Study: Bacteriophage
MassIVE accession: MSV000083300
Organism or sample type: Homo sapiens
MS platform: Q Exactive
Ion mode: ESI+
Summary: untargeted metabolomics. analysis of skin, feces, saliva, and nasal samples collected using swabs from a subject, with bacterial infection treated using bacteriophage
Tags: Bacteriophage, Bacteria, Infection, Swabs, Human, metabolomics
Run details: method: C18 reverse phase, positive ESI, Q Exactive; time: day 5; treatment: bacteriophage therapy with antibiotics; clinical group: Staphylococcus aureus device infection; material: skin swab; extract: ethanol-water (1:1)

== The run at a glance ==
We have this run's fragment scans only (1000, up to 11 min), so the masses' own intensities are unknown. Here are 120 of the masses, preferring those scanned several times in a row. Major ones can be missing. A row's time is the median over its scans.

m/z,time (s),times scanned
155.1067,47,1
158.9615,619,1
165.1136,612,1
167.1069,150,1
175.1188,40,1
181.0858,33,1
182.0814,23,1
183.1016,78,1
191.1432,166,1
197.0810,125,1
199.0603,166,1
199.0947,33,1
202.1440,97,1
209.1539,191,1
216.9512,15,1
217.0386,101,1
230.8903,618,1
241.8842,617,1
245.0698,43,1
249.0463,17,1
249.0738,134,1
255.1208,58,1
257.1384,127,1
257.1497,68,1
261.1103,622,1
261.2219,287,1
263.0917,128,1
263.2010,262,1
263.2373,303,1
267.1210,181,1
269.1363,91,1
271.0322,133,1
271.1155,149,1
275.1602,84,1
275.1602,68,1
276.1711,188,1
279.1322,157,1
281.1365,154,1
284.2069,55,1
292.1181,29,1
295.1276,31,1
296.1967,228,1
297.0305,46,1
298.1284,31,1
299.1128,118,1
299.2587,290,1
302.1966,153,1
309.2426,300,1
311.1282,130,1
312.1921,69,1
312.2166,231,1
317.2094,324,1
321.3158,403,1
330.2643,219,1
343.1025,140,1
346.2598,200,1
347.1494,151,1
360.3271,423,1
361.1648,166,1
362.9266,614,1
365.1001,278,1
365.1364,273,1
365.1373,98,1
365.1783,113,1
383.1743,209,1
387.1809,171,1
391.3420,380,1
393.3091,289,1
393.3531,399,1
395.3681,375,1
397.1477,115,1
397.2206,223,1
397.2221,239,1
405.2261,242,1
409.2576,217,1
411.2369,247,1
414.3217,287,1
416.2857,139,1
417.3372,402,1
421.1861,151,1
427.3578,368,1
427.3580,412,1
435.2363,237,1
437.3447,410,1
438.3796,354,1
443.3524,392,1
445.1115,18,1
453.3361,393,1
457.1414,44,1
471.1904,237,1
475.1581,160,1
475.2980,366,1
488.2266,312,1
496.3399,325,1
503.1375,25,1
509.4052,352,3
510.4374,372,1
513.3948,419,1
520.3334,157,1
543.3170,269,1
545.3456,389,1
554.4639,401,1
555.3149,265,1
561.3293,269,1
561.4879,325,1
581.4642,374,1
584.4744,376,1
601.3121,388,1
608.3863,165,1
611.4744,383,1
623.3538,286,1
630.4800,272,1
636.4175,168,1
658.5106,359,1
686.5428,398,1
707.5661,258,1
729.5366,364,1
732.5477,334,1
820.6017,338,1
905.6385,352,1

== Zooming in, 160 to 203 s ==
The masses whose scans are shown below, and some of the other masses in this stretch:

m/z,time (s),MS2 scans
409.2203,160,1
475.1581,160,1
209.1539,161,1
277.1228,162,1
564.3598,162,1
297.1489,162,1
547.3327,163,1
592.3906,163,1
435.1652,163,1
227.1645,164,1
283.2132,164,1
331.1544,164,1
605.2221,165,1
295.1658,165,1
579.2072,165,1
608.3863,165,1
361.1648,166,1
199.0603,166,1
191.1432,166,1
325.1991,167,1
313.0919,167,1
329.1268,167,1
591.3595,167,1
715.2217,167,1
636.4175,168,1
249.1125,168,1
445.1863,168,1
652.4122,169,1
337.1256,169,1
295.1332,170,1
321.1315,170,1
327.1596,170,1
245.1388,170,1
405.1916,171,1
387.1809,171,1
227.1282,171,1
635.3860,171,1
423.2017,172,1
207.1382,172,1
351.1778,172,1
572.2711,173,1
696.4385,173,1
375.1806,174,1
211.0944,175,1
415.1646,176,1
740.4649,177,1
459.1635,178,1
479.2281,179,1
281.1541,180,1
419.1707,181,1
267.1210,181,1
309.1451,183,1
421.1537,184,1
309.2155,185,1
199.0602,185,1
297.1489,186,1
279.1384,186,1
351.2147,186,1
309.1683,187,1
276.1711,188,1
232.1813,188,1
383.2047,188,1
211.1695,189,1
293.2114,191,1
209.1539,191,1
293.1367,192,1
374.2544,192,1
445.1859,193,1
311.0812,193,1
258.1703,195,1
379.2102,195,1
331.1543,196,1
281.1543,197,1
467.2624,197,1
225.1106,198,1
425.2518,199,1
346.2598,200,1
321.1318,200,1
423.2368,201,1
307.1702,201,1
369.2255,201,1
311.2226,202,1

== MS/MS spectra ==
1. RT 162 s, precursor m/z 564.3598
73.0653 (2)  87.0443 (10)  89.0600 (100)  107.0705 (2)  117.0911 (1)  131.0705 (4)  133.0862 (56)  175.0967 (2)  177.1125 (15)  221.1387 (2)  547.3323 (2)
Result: [M+NH4]+, C24H50O13, OCCOCCOCCOCCOCCOCCOCCOCCOCCOCCOCCOCCO, dodecaethylene glycol [level 2]. Belongs to Organic oxygen compounds / Organooxygen compounds.
Peaks:
  547.3323: C24H51O13+
  221.1387: C10H21O5+
  177.1125: C8H17O4+
  175.0967: C8H15O4+
  133.0862: C6H13O3+
  131.0705: C6H11O3+
  117.0911: C6H13O2+
  89.0600: C4H9O2+
  87.0443: C4H7O2+
  73.0653: C4H9O+

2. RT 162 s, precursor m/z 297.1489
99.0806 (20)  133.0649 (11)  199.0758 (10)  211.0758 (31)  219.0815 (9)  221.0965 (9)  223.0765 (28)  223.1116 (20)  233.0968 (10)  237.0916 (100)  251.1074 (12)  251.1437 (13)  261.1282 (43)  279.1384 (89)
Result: Ion formula C19H21O3+; adduct and structure open.
Peaks:
  279.1384: C19H19O2+
  261.1282: C19H17O+
  251.1437: C18H19O+
  251.1074: C17H15O2+
  237.0916: C16H13O2+
  233.0968: C17H13O+
  223.1116: C16H15O+
  223.0765: C15H11O2+
  221.0965: C16H13O+
  219.0815: C16H11O+
  211.0758: C14H11O2+
  199.0758: C13H11O2+
  133.0649: C9H9O+
  99.0806: C6H11O+

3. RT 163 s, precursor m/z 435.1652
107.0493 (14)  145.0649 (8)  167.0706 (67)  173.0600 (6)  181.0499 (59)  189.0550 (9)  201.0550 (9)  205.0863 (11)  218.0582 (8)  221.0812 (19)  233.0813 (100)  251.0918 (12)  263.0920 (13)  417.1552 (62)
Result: Likely formula C22H26O9 ([M+H]+, ion C22H27O9+). Class: Furanoid lignans.
Possible structures for C22H26O9 [M+H]+ (probability):
  Ciwujiatone, COc1cc(C(=O)C2COC(c3cc(OC)c(O)c(OC)c3)C2CO)cc(OC)c1O, p=0.45
  COc1cc(C2OCC3C2COC3(O)c2cc(OC)c(O)c(OC)c2)cc(OC)c1O (in silico), p=0.03
  not listed, p=0.52
Peaks:
  417.1552: C22H25O8+
  263.0920: C14H15O5+
  251.0918: C13H15O5+
  233.0813: C13H13O4+
  221.0812: C12H13O4+
  205.0863: C12H13O3+
  201.0550: C12H9O3+
  189.0550: C11H9O3+
  181.0499: C9H9O4+
  173.0600: C11H9O2+
  167.0706: C9H11O3+
  145.0649: C10H9O+
  107.0493: C7H7O+

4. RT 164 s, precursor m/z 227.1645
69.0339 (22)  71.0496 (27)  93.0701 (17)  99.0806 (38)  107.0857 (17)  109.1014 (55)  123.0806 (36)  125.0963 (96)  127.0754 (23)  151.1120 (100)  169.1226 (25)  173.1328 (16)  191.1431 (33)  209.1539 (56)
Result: Likely formula C13H22O3 ([M+H]+, ion C13H23O3+).
Possible structures for C13H22O3 [M+H]+ (probability):
  6,6-dimethyl-2,5,10-undecanetrione, CC(=O)CCCC(C)(C)C(=O)CCC(C)=O, p=0.16
  not listed, p=0.84
Peaks:
  209.1539: C13H21O2+
  191.1431: C13H19O+
  173.1328: C13H17+
  169.1226: C10H17O2+
  151.1120: C10H15O+
  127.0754: C7H11O2+
  125.0963: C8H13O+
  123.0806: C8H11O+
  109.1014: C8H13+
  107.0857: C8H11+
  99.0806: C6H11O+
  93.0701: C7H9+
  71.0496: C4H7O+
  69.0339: C4H5O+

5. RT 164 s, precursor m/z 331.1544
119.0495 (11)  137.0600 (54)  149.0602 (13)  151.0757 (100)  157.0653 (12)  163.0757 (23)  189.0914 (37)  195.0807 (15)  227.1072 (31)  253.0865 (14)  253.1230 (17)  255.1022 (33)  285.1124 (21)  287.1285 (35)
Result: Ion formula C19H23O5+; adduct and structure open.
Peaks:
  287.1285: C17H19O4+
  285.1124: C17H17O4+
  255.1022: C16H15O3+
  253.1230: C17H17O2+
  253.0865: C16H13O3+
  227.1072: C15H15O2+
  195.0807: C14H11O+
  189.0914: C12H13O2+
  163.0757: C10H11O2+
  157.0653: C11H9O+
  151.0757: C9H11O2+
  149.0602: C9H9O2+
  137.0600: C8H9O2+
  119.0495: C8H7O+

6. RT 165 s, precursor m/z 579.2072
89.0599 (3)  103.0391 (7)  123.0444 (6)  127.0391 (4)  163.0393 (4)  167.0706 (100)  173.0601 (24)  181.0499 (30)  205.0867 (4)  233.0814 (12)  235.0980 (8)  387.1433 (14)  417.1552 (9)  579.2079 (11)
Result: Ion formula C28H35O13+; adduct and structure open. Class: Lignan glycosides.
Possible structures for C28H36O14 [M+H-H2O]+ (probability):
  COc1cc(C2OCC3(OC4OC(CO)C(O)C(O)C4O)C(c4cc(OC)c(O)c(OC)c4)OCC23)cc(OC)c1O, p=0.15
  not listed, p=0.85
Peaks:
  579.2079: C28H35O13+ precursor
  417.1552: C22H25O8+
  387.1433: C21H23O7+
  233.0814: C13H13O4+
  205.0867: C12H13O3+
  181.0499: C9H9O4+
  173.0601: C11H9O2+
  167.0706: C9H11O3+
  127.0391: C6H7O3+
  123.0444: C7H7O2+
  103.0391: C4H7O3+

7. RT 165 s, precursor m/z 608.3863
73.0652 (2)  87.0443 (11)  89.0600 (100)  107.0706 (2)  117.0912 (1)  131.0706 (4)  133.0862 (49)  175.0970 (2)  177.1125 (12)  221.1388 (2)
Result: Tentative: HO-PEG13-OH (C26H54O14, [M+NH4]+), OCCOCCOCCOCCOCCOCCOCCOCCOCCOCCOCCOCCOCCO, or a close isomer.
Peaks:
  221.1388: C10H21O5+
  177.1125: C8H17O4+
  133.0862: C6H13O3+
  117.0912: C6H13O2+
  89.0600: C4H9O2+
  87.0443: C4H7O2+
  73.0652: C4H9O+

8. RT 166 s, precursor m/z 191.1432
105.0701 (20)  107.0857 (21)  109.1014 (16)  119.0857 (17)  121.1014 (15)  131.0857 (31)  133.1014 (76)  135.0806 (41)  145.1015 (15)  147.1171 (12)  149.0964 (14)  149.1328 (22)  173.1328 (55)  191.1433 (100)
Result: Appears at about the same time as scan 4, and the two masses fit one molecule, C13H22O3, as [M+H]+ there and [M+H-2H2O]+ here. So this ion is probably C13H19O+.
Peaks:
  191.1433: C13H19O+ precursor
  173.1328: C13H17+
  149.1328: C11H17+
  149.0964: C10H13O+
  147.1171: C11H15+
  145.1015: C11H13+
  135.0806: C9H11O+
  133.1014: C10H13+
  131.0857: C10H11+
  121.1014: C9H13+
  119.0857: C9H11+
  109.1014: C8H13+
  107.0857: C8H11+
  105.0701: C8H9+

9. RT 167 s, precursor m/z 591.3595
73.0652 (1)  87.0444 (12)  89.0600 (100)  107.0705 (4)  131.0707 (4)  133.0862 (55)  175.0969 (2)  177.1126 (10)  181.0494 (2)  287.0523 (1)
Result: Elutes with scan 7, and the two masses fit one molecule, C26H54O14, as [M+NH4]+ there and [M+H]+ here. [M+H]+ of HO-PEG13-OH (C26H54O14); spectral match. C(CO)OCCOCCOCCOCCOCCOCCOCCOCCOCCOCCOCCOCCO.
Peaks:
  177.1126: C8H17O4+
  175.0969: C8H15O4+
  133.0862: C6H13O3+
  131.0707: C6H11O3+
  89.0600: C4H9O2+
  87.0444: C4H7O2+

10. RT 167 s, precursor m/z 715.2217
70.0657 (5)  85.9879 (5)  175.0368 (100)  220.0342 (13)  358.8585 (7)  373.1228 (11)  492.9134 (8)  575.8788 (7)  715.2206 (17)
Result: Likely formula C33H40O16 ([M+Na]+, ion C33H40NaO16+). Another ion of the same compound would help confirm this.
Peaks:
  715.2206: C33H40NaO16+ precursor
  373.1228: C27H17O2+
  220.0342: C9H9NaO5+•
  175.0368: C8H8NaO3+

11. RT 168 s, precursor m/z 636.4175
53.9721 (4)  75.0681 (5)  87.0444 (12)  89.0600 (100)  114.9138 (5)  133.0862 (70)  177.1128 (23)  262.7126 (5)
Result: Likely formula C28H58O14 ([M+NH4]+, ion C28H62NO14+). Class: Organooxygen compounds.
Possible structures for C28H58O14 [M+NH4]+ (probability):
  CCOCCOCCOCCOCCOCCOCCOCCOCCOCCOCCOCCOCCOCCO, p=0.19
  OCCOCCOCCOCCOCCOCCOCCCCOCCOCCOCCOCCOCCOCCO (in silico), p=0.13
  not listed, p=0.68
Peaks:
  177.1128: C8H17O4+
  133.0862: C6H13O3+
  89.0600: C4H9O2+
  87.0444: C4H7O2+

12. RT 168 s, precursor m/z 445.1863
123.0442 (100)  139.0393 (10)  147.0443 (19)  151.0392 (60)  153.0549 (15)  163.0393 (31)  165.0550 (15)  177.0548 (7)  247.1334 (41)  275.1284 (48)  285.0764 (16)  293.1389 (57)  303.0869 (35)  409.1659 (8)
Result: Ion formula C24H29O8+; adduct and structure open. Class: Flavonoids.
Peaks:
  409.1659: C24H25O6+
  303.0869: C16H15O6+
  293.1389: C16H21O5+
  285.0764: C16H13O5+
  275.1284: C16H19O4+
  247.1334: C15H19O3+
  177.0548: C10H9O3+
  165.0550: C9H9O3+
  163.0393: C9H7O3+
  153.0549: C8H9O3+
  151.0392: C8H7O3+
  147.0443: C9H7O2+
  139.0393: C7H7O3+
  123.0442: C7H7O2+

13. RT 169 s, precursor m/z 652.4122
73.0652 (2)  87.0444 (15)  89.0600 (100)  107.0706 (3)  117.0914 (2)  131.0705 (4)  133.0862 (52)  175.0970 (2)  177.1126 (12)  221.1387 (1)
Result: Formula C28H58O15, ion [M+NH4]+. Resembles HO-PEG14-OH (OCCOCCOCCOCCOCCOCCOCCOCCOCCOCCOCCOCCOCCOCCO) but not peak for peak; possibly an isomer.
Peaks:
  221.1387: C10H21O5+
  177.1126: C8H17O4+
  175.0970: C8H15O4+
  133.0862: C6H13O3+
  131.0705: C6H11O3+
  117.0914: C6H13O2+
  89.0600: C4H9O2+
  87.0444: C4H7O2+
  73.0652: C4H9O+

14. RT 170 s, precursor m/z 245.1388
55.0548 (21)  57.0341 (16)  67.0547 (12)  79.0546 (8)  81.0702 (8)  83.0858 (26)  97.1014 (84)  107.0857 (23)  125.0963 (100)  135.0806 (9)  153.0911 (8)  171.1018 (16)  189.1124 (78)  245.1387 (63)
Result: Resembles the [M+H]+ spectrum of Diethyl 2-methyl-3-oxosuccinate (CCOC(=O)C(=O)C(C)C(=O)OCC, m/z 203.0914); the precursor differs by +C3H6. Ion C12H21O5+, neutral C12H20O5. The link is tentative.
Peaks:
  245.1387: C12H21O5+ precursor
  189.1124: C9H17O4+
  171.1018: C9H15O3+
  153.0911: C9H13O2+
  135.0806: C9H11O+
  125.0963: C8H13O+
  107.0857: C8H11+
  97.1014: C7H13+
  83.0858: C6H11+
  81.0702: C6H9+
  79.0546: C6H7+
  67.0547: C5H7+
  57.0341: C3H5O+
  55.0548: C4H7+

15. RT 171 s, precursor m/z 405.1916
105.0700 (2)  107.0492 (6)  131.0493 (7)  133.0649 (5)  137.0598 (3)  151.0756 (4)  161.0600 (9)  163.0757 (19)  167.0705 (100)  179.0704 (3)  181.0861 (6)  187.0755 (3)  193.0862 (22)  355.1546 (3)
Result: Ion formula C22H29O7+; adduct and structure open.
Peaks:
  193.0862: C11H13O3+
  181.0861: C10H13O3+
  167.0705: C9H11O3+
  163.0757: C10H11O2+
  161.0600: C10H9O2+
  151.0756: C9H11O2+
  133.0649: C9H9O+
  131.0493: C9H7O+
  107.0492: C7H7O+

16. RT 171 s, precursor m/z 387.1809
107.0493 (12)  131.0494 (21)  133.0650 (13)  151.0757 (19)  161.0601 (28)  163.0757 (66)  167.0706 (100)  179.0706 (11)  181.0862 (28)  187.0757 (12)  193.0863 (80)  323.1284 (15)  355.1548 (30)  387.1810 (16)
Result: Ion formula C22H27O6+; adduct and structure open.
Possible structures for C22H28O7 [M+H-H2O]+ (probability):
  COCC=Cc1ccc(OC(CO)Cc2cc(OC)c(O)c(OC)c2)c(OC)c1 (in silico), p=0.12
  COCC=Cc1ccc(OC(COC)C(O)c2ccc(O)c(OC)c2)c(OC)c1, p=0.08
  not listed, p=0.80
Peaks:
  387.1810: C22H27O6+ precursor
  355.1548: C21H23O5+
  323.1284: C20H19O4+
  193.0863: C11H13O3+
  187.0757: C12H11O2+
  181.0862: C10H13O3+
  179.0706: C10H11O3+
  167.0706: C9H11O3+
  163.0757: C10H11O2+
  161.0601: C10H9O2+
  151.0757: C9H11O2+
  133.0650: C9H9O+
  131.0494: C9H7O+
  107.0493: C7H7O+

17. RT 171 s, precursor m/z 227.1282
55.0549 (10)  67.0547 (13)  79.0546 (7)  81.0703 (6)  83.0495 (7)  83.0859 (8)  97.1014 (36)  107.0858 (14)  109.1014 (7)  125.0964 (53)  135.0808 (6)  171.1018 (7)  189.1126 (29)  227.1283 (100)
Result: Elutes with scan 14, and together they fit one molecule, C12H20O5, as [M+H]+ there and [M+H-H2O]+ here. So this ion is probably C12H19O4+.
Peaks:
  227.1283: C12H19O4+ precursor
  189.1126: C9H17O4+
  171.1018: C9H15O3+
  135.0808: C9H11O+
  125.0964: C8H13O+
  109.1014: C8H13+
  107.0858: C8H11+
  97.1014: C7H13+
  83.0859: C6H11+
  83.0495: C5H7O+
  81.0703: C6H9+
  79.0546: C6H7+
  67.0547: C5H7+
  55.0549: C4H7+

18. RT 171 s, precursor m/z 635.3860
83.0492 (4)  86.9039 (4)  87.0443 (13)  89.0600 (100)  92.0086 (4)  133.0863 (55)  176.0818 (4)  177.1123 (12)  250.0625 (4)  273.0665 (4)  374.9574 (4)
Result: Elutes with scan 13, and together they fit one molecule, C28H58O15, as [M+NH4]+ there and [M+H]+ here. [M+H]+ of C28H58O15, probably HO-PEG14-OH, OCCOCCOCCOCCOCCOCCOCCOCCOCCOCCOCCOCCOCCOCCO. Class: Organooxygen compounds.
Possible structures for C28H58O15 [M+H]+ (probability):
  HO-PEG14-OH, OCCOCCOCCOCCOCCOCCOCCOCCOCCOCCOCCOCCOCCOCCO, p=0.82
  not listed, p=0.18
Peaks:
  177.1123: C8H17O4+
  133.0863: C6H13O3+
  89.0600: C4H9O2+
  87.0443: C4H7O2+

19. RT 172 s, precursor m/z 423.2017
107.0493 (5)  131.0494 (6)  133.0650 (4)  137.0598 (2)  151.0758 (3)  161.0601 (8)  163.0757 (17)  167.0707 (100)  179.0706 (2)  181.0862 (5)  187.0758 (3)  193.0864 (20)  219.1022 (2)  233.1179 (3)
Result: [M+H]+ of C22H30O8; best candidate, uncertain: 5,5'-Dimethoxysecoisolariciresinol, COc1cc(CC(CO)C(CO)Cc2cc(OC)c(O)c(OC)c2)cc(OC)c1O. Class: Dibenzylbutane lignans.
Possible structures for C22H30O8 [M+H]+ (probability):
  5,5'-Dimethoxysecoisolariciresinol, COc1cc(CC(CO)C(CO)Cc2cc(OC)c(O)c(OC)c2)cc(OC)c1O, p=0.56
  COc1cc(CC(O)C(O)CC(O)CCc2cc(OC)c(O)c(OC)c2)ccc1O, p=0.04
  not listed, p=0.40
Peaks:
  193.0864: C11H13O3+
  181.0862: C10H13O3+
  167.0707: C9H11O3+
  163.0757: C10H11O2+
  161.0601: C10H9O2+
  131.0494: C9H7O+
  107.0493: C7H7O+

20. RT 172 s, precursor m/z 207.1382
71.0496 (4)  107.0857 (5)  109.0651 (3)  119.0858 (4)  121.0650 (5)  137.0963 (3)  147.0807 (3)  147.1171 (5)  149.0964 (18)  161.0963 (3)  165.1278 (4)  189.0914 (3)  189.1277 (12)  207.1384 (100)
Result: Likely formula C13H18O2 ([M+H]+, ion C13H19O2+).
Possible structures for C13H18O2 [M+H]+ (probability):
  4-Oxo-b-ionone, CC(=O)C=CC1=C(C)C(=O)CCC1(C)C, p=0.07
  CC1=CCC2(O1)C(C)=CC(=O)CC2(C)C, p=0.06
  3,5,5-trimethyl-4-[(E)-3-oxobut-1-enyl]cyclohex-3-en-1-one, CC(=O)C=CC1=C(C)CC(=O)CC1(C)C, p=0.05
  not listed, p=0.82
Peaks:
  207.1384: C13H19O2+ precursor
  189.1277: C13H17O+
  165.1278: C11H17O+
  161.0963: C11H13O+
  149.0964: C10H13O+
  147.1171: C11H15+
  147.0807: C10H11O+
  137.0963: C9H13O+
  121.0650: C8H9O+
  119.0858: C9H11+
  109.0651: C7H9O+
  107.0857: C8H11+
  71.0496: C4H7O+

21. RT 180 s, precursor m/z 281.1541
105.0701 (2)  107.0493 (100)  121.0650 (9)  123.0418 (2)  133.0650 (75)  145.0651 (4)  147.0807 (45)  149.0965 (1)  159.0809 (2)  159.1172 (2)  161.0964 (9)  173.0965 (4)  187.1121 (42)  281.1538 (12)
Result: Ion formula C19H21O2+; adduct and structure open.
Peaks:
  281.1538: C19H21O2+ precursor
  187.1121: C13H15O+
  161.0964: C11H13O+
  147.0807: C10H11O+
  145.0651: C10H9O+
  133.0650: C9H9O+
  121.0650: C8H9O+
  107.0493: C7H7O+

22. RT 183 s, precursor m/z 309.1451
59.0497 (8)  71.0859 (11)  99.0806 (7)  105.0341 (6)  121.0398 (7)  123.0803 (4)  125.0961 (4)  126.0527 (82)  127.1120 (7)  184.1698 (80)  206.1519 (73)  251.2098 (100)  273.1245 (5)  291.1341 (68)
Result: Ion formula C15H21N2O5+; adduct and structure open. A better scan would help confirm this.

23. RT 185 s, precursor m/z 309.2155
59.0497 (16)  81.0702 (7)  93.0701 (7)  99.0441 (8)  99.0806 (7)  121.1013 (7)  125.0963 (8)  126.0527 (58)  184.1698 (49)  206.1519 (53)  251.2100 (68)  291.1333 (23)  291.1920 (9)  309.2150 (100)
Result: Fragments with one fitting formula: 125.0963 C8H13O+, 121.1013 C9H13+, 99.0806 C6H11O+, 99.0441 C5H7O2+, 93.0701 C7H9+, 81.0702 C6H9+, 59.0497 C3H7O+.

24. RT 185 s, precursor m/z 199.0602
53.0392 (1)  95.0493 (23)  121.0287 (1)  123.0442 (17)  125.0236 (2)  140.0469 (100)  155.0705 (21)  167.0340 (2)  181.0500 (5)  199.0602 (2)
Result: C9H10O5, seen as [M+H]+. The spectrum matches Syringic acid, COc1cc(C(=O)O)cc(OC)c1O (MSI level 2). (Benzenoids > Benzene and substituted derivatives).
Peaks:
  199.0602: C9H11O5+ precursor
  181.0500: C9H9O4+
  167.0340: C8H7O4+
  155.0705: C8H11O3+
  140.0469: C7H8O3+•
  125.0236: C6H5O3+
  123.0442: C7H7O2+
  121.0287: C7H5O2+
  95.0493: C6H7O+
  53.0392: C4H5+

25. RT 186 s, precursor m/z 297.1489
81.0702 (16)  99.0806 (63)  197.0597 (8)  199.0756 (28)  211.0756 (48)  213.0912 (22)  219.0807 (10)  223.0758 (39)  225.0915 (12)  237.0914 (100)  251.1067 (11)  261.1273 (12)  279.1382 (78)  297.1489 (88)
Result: Ion formula C19H21O3+; adduct and structure open.
Peaks:
  297.1489: C19H21O3+ precursor
  279.1382: C19H19O2+
  261.1273: C19H17O+
  251.1067: C17H15O2+
  237.0914: C16H13O2+
  225.0915: C15H13O2+
  223.0758: C15H11O2+
  219.0807: C16H11O+
  213.0912: C14H13O2+
  211.0756: C14H11O2+
  199.0756: C13H11O2+
  197.0597: C13H9O2+
  99.0806: C6H11O+
  81.0702: C6H9+

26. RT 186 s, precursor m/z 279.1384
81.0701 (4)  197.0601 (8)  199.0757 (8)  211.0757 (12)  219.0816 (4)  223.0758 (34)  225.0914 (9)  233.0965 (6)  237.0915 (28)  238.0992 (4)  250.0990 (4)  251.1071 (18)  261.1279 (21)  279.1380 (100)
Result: Ion formula C19H19O2+; adduct and structure open.
Peaks:
  279.1380: C19H19O2+ precursor
  261.1279: C19H17O+
  251.1071: C17H15O2+
  250.0990: C17H14O2+•
  238.0992: C16H14O2+•
  237.0915: C16H13O2+
  233.0965: C17H13O+
  225.0914: C15H13O2+
  223.0758: C15H11O2+
  219.0816: C16H11O+
  211.0757: C14H11O2+
  199.0757: C13H11O2+
  197.0601: C13H9O2+
  81.0701: C6H9+

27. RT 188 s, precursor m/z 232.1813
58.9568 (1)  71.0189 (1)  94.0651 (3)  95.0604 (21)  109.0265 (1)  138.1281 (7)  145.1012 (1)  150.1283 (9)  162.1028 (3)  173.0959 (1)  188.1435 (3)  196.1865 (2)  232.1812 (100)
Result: Likely formula C14H21N3 ([M+H]+, ion C14H22N3+).
Peaks:
  232.1812: C14H22N3+ precursor
  188.1435: C13H18N+
  162.1028: C9H12N3+
  150.1283: C10H16N+
  145.1012: C11H13+
  138.1281: C9H16N+
  95.0604: C5H7N2+
  94.0651: C6H8N+

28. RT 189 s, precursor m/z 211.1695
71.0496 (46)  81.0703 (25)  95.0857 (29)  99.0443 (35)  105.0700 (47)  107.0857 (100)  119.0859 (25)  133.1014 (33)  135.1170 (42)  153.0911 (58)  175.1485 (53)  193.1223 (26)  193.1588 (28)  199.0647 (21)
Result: Likely formula C13H22O2 ([M+H]+, ion C13H23O2+).
Possible structures for C13H22O2 [M+H]+ (probability):
  CC(=O)CCC=C(C)CCC(=O)C(C)C (in silico), p=0.09
  C=C1CCC(O)C(C)(C)C1CCC(C)=O, p=0.07
  4-(4-hydroxy-2,6,6-trimethylcyclohexen-1-yl)butan-2-one, CC(=O)CCC1=C(C)CC(O)CC1(C)C, p=0.04
  not listed, p=0.80
Peaks:
  193.1588: C13H21O+
  175.1485: C13H19+
  153.0911: C9H13O2+
  135.1170: C10H15+
  133.1014: C10H13+
  107.0857: C8H11+
  105.0700: C8H9+
  99.0443: C5H7O2+
  95.0857: C7H11+
  81.0703: C6H9+
  71.0496: C4H7O+

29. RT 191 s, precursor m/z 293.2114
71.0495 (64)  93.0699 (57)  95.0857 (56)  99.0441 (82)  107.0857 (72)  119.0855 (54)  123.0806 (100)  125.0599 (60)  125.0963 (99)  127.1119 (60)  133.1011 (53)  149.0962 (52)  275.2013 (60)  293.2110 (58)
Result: Ion formula C18H29O3+; adduct and structure open. Class: Fatty Acyls.
Peaks:
  293.2110: C18H29O3+ precursor
  275.2013: C18H27O2+
  149.0962: C10H13O+
  133.1011: C10H13+
  127.1119: C8H15O+
  125.0963: C8H13O+
  125.0599: C7H9O2+
  123.0806: C8H11O+
  119.0855: C9H11+
  107.0857: C8H11+
  99.0441: C5H7O2+
  95.0857: C7H11+
  93.0699: C7H9+
  71.0495: C4H7O+

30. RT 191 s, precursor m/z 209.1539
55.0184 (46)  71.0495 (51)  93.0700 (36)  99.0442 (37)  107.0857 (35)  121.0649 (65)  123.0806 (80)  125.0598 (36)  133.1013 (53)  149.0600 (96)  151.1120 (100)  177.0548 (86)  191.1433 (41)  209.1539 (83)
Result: Ion formula C13H21O2+; adduct and structure open.
Peaks:
  209.1539: C13H21O2+ precursor
  191.1433: C13H19O+
  151.1120: C10H15O+
  133.1013: C10H13+
  125.0598: C7H9O2+
  123.0806: C8H11O+
  121.0649: C8H9O+
  107.0857: C8H11+
  99.0442: C5H7O2+
  93.0700: C7H9+
  71.0495: C4H7O+
  55.0184: C3H3O+

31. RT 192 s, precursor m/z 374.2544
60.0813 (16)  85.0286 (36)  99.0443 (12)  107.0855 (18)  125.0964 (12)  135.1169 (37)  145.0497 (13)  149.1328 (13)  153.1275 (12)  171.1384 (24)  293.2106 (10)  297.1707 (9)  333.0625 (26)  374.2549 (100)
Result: Fragments are those of a acylcarnitine. Mass fits CAR 12:1;O2, C19H35NO6, as [M+H]+. Only the carbons, unsaturation and extra oxygens of the chain are known.
Peaks:
  374.2549: C19H36NO6+ precursor
  297.1707: C16H25O5+
  293.2106: C18H29O3+
  171.1384: C10H19O2+
  153.1275: C10H17O+
  149.1328: C11H17+
  145.0497: C6H9O4+
  135.1169: C10H15+
  125.0964: C8H13O+
  107.0855: C8H11+
  99.0443: C5H7O2+
  85.0286: C4H5O2+
  60.0813: C3H10N+

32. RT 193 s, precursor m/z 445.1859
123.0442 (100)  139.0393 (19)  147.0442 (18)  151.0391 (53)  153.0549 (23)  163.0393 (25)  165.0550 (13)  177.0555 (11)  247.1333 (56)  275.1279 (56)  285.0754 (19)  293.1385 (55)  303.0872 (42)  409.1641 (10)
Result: Likely formula C24H28O8 ([M+H]+, ion C24H29O8+). Class: Flavonoids.
Peaks:
  409.1641: C24H25O6+
  303.0872: C16H15O6+
  293.1385: C16H21O5+
  285.0754: C16H13O5+
  275.1279: C16H19O4+
  247.1333: C15H19O3+
  177.0555: C10H9O3+
  165.0550: C9H9O3+
  163.0393: C9H7O3+
  153.0549: C8H9O3+
  151.0391: C8H7O3+
  147.0442: C9H7O2+
  139.0393: C7H7O3+
  123.0442: C7H7O2+

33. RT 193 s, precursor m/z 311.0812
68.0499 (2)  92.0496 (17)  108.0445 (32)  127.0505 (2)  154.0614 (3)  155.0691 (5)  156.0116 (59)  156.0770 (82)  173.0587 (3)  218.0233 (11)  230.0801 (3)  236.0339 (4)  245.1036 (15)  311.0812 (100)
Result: [M+H]+ of Sulfadimethoxine (C12H14N4O4S); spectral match. COc1cc(NS(=O)(=O)c2ccc(N)cc2)nc(OC)n1 The isomer Sulfadoxine (COc1ncnc(NS(=O)(=O)c2ccc(N)cc2)c1OC) fits about as well. Compound class: Benzene and substituted derivatives.
Peaks:
  311.0812: C12H15N4O4S+ precursor
  245.1036: C12H13N4O2+
  218.0233: C6H8N3O4S+
  156.0770: C6H10N3O2+
  156.0116: C6H6NO2S+
  154.0614: C6H8N3O2+
  127.0505: C5H7N2O2+
  108.0445: C6H6NO+
  92.0496: C6H6N+

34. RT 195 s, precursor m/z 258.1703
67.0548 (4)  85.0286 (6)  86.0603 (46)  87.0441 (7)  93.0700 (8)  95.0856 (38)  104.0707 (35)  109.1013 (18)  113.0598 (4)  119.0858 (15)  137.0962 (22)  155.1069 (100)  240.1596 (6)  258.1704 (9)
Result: Likely formula C13H23NO4 ([M+H]+, ion C13H24NO4+).
Peaks:
  258.1704: C13H24NO4+ precursor
  240.1596: C13H22NO3+
  155.1069: C9H15O2+
  137.0962: C9H13O+
  119.0858: C9H11+
  113.0598: C6H9O2+
  109.1013: C8H13+
  104.0707: C4H10NO2+
  95.0856: C7H11+
  93.0700: C7H9+
  87.0441: C4H7O2+
  86.0603: C4H8NO+
  85.0286: C4H5O2+
  67.0548: C5H7+

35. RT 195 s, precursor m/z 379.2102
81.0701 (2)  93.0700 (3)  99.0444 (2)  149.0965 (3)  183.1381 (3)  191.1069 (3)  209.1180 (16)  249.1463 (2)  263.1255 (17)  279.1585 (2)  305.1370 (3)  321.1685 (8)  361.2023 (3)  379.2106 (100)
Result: Tentative composition C19H32NaO6+. A better scan would help confirm this.
Peaks:
  379.2106: C19H32NaO6+ precursor
  321.1685: C16H26NaO5+
  305.1370: C15H22NaO5+
  279.1585: C16H23O4+
  263.1255: C13H20NaO4+
  249.1463: C13H22NaO3+
  209.1180: C12H17O3+
  191.1069: C12H15O2+
  183.1381: C11H19O2+
  149.0965: C10H13O+
  99.0444: C5H7O2+
  93.0700: C7H9+
  81.0701: C6H9+

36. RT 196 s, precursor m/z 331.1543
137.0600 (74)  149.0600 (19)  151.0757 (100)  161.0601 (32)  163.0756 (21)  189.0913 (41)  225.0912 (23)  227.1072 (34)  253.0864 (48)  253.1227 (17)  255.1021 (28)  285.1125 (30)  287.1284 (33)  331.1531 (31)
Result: Ion formula C19H23O5+; adduct and structure open.
Peaks:
  331.1531: C19H23O5+ precursor
  287.1284: C17H19O4+
  285.1125: C17H17O4+
  255.1021: C16H15O3+
  253.1227: C17H17O2+
  253.0864: C16H13O3+
  227.1072: C15H15O2+
  225.0912: C15H13O2+
  189.0913: C12H13O2+
  163.0756: C10H11O2+
  161.0601: C10H9O2+
  151.0757: C9H11O2+
  149.0600: C9H9O2+
  137.0600: C8H9O2+

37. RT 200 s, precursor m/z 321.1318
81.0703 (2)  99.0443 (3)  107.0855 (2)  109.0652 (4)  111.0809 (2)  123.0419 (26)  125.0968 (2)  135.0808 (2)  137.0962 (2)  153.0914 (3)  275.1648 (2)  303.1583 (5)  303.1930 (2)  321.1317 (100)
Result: Likely formula C15H22O6 ([M+Na]+, ion C15H22NaO6+).
Peaks:
  321.1317: C15H22NaO6+ precursor
  153.0914: C9H13O2+
  137.0962: C9H13O+
  135.0808: C9H11O+
  125.0968: C8H13O+
  123.0419: C5H8NaO2+
  111.0809: C7H11O+
  109.0652: C7H9O+
  107.0855: C8H11+
  99.0443: C5H7O2+
  81.0703: C6H9+

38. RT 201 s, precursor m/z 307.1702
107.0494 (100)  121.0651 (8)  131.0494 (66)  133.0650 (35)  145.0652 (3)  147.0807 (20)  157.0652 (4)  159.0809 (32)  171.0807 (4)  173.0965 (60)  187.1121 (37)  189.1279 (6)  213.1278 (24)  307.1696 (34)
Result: Ion formula C21H23O2+; adduct and structure open.
Peaks:
  307.1696: C21H23O2+ precursor
  213.1278: C15H17O+
  189.1279: C13H17O+
  187.1121: C13H15O+
  173.0965: C12H13O+
  159.0809: C11H11O+
  147.0807: C10H11O+
  133.0650: C9H9O+
  131.0494: C9H7O+
  121.0651: C8H9O+
  107.0494: C7H7O+

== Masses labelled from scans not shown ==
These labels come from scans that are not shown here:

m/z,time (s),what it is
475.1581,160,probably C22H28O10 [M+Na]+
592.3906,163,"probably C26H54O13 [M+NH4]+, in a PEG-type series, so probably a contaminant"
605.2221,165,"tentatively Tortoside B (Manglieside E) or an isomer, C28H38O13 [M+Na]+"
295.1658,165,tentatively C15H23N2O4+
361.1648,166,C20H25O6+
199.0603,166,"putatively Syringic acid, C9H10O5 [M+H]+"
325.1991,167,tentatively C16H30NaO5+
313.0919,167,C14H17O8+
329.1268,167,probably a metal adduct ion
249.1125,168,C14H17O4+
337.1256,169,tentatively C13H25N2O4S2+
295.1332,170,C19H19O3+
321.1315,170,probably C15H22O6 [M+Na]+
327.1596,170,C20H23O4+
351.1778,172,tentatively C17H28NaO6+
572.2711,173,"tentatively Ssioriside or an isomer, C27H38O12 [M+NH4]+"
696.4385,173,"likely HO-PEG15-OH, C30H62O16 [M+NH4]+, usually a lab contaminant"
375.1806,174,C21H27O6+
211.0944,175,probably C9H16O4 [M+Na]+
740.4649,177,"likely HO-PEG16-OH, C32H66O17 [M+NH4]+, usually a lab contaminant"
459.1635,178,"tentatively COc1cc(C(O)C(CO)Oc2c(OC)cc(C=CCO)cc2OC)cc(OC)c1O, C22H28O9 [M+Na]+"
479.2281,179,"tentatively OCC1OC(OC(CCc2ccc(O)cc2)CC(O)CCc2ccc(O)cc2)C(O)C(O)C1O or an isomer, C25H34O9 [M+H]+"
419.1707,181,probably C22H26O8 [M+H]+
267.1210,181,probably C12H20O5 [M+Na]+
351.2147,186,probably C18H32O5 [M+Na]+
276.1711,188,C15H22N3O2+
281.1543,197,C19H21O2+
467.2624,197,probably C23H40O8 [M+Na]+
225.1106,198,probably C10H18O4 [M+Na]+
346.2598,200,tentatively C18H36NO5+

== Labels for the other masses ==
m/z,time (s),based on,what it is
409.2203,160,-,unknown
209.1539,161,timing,probably [M+H-H2O]+ of the molecule that gives 227.1645 (C13H22O3)
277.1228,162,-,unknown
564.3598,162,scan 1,"putatively dodecaethylene glycol, C24H50O13 [M+NH4]+, usually a lab contaminant"
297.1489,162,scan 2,C19H21O3+
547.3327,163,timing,"probably [M+H]+ of the molecule that gives 564.3598 (putatively dodecaethylene glycol), usually a lab contaminant"
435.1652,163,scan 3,probably C22H26O9 [M+H]+
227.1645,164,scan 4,probably C13H22O3 [M+H]+
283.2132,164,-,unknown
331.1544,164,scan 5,C19H23O5+
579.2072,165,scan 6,C28H35O13+
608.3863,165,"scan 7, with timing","probably [M+NH4]+ of the molecule that gives 591.3595 (putatively HO-PEG13-OH), usually a lab contaminant"
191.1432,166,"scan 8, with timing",probably [M+H-2H2O]+ of the molecule that gives 227.1645 (C13H22O3)
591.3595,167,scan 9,"putatively HO-PEG13-OH, C26H54O14 [M+H]+, usually a lab contaminant"
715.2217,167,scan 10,probably C33H40O16 [M+Na]+
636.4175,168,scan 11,"probably C28H58O14 [M+NH4]+, in a PEG-type series, so probably a contaminant"
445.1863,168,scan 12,C24H29O8+
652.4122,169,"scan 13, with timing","probably [M+NH4]+ of the molecule that gives 635.3860 (likely HO-PEG14-OH), usually a lab contaminant"
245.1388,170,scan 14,probably C12H20O5 [M+H]+
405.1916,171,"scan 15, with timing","probably [M+H-H2O]+ of the molecule that gives 423.2017 (tentatively 5,5'-Dimethoxysecoisolariciresinol)"
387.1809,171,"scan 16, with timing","probably [M+H-2H2O]+ of the molecule that gives 423.2017 (tentatively 5,5'-Dimethoxysecoisolariciresinol)"
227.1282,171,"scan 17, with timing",probably [M+H-H2O]+ of the molecule that gives 245.1388 (C12H20O5)
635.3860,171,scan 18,"likely HO-PEG14-OH, C28H58O15 [M+H]+, usually a lab contaminant"
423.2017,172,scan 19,"tentatively 5,5'-Dimethoxysecoisolariciresinol, C22H30O8 [M+H]+"
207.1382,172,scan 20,probably C13H18O2 [M+H]+
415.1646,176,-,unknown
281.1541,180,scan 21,C19H21O2+
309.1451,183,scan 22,probably C15H21N2O5+
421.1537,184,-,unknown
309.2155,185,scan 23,unknown
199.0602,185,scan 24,"putatively Syringic acid, C9H10O5 [M+H]+"
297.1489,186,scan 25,C19H21O3+
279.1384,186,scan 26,C19H19O2+
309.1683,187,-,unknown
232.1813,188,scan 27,probably C14H21N3 [M+H]+
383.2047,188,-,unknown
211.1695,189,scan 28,probably C13H22O2 [M+H]+
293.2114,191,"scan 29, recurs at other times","C18H29O3+ (perhaps background, or a peak's tail)"
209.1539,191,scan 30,C13H21O2+
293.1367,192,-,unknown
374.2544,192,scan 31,"CAR 12:1;O2, C19H35NO6 [M+H]+"
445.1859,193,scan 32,probably C24H28O8 [M+H]+
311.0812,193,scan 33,"putatively Sulfadimethoxine or an isomer, C12H14N4O4S [M+H]+, often an added standard"
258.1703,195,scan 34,probably C13H23NO4 [M+H]+
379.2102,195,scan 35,tentatively C19H32NaO6+
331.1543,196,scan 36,C19H23O5+
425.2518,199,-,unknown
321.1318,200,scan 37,probably C15H22O6 [M+Na]+
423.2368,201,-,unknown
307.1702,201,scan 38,C21H23O2+
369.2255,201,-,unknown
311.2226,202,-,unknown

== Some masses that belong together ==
- At 162 s, 2 masses probably come from one molecule, putatively dodecaethylene glycol (C24H50O13), usually a lab contaminant: 564.3598 [M+NH4]+ and 547.3327 [M+H]+.
- At 164 s, 3 masses probably come from one molecule, C13H22O3: 227.1645 [M+H]+, 209.1539 [M+H-H2O]+ and 191.1432 [M+H-2H2O]+.
- At 167 s, 2 masses probably come from one molecule, putatively HO-PEG13-OH (C26H54O14), usually a lab contaminant: 591.3595 [M+H]+ and 608.3863 [M+NH4]+.
- At 170 s, 2 masses probably come from one molecule, C12H20O5: 245.1388 [M+H]+ and 227.1282 [M+H-H2O]+.
- At 171 s, 2 masses probably come from one molecule, likely HO-PEG14-OH (C28H58O15), usually a lab contaminant: 635.3860 [M+H]+ and 652.4122 [M+NH4]+.
- At 172 s, 3 masses probably come from one molecule, tentatively 5,5'-Dimethoxysecoisolariciresinol (C22H30O8): 423.2017 [M+H]+, 405.1916 [M+H-H2O]+ and 387.1809 [M+H-2H2O]+.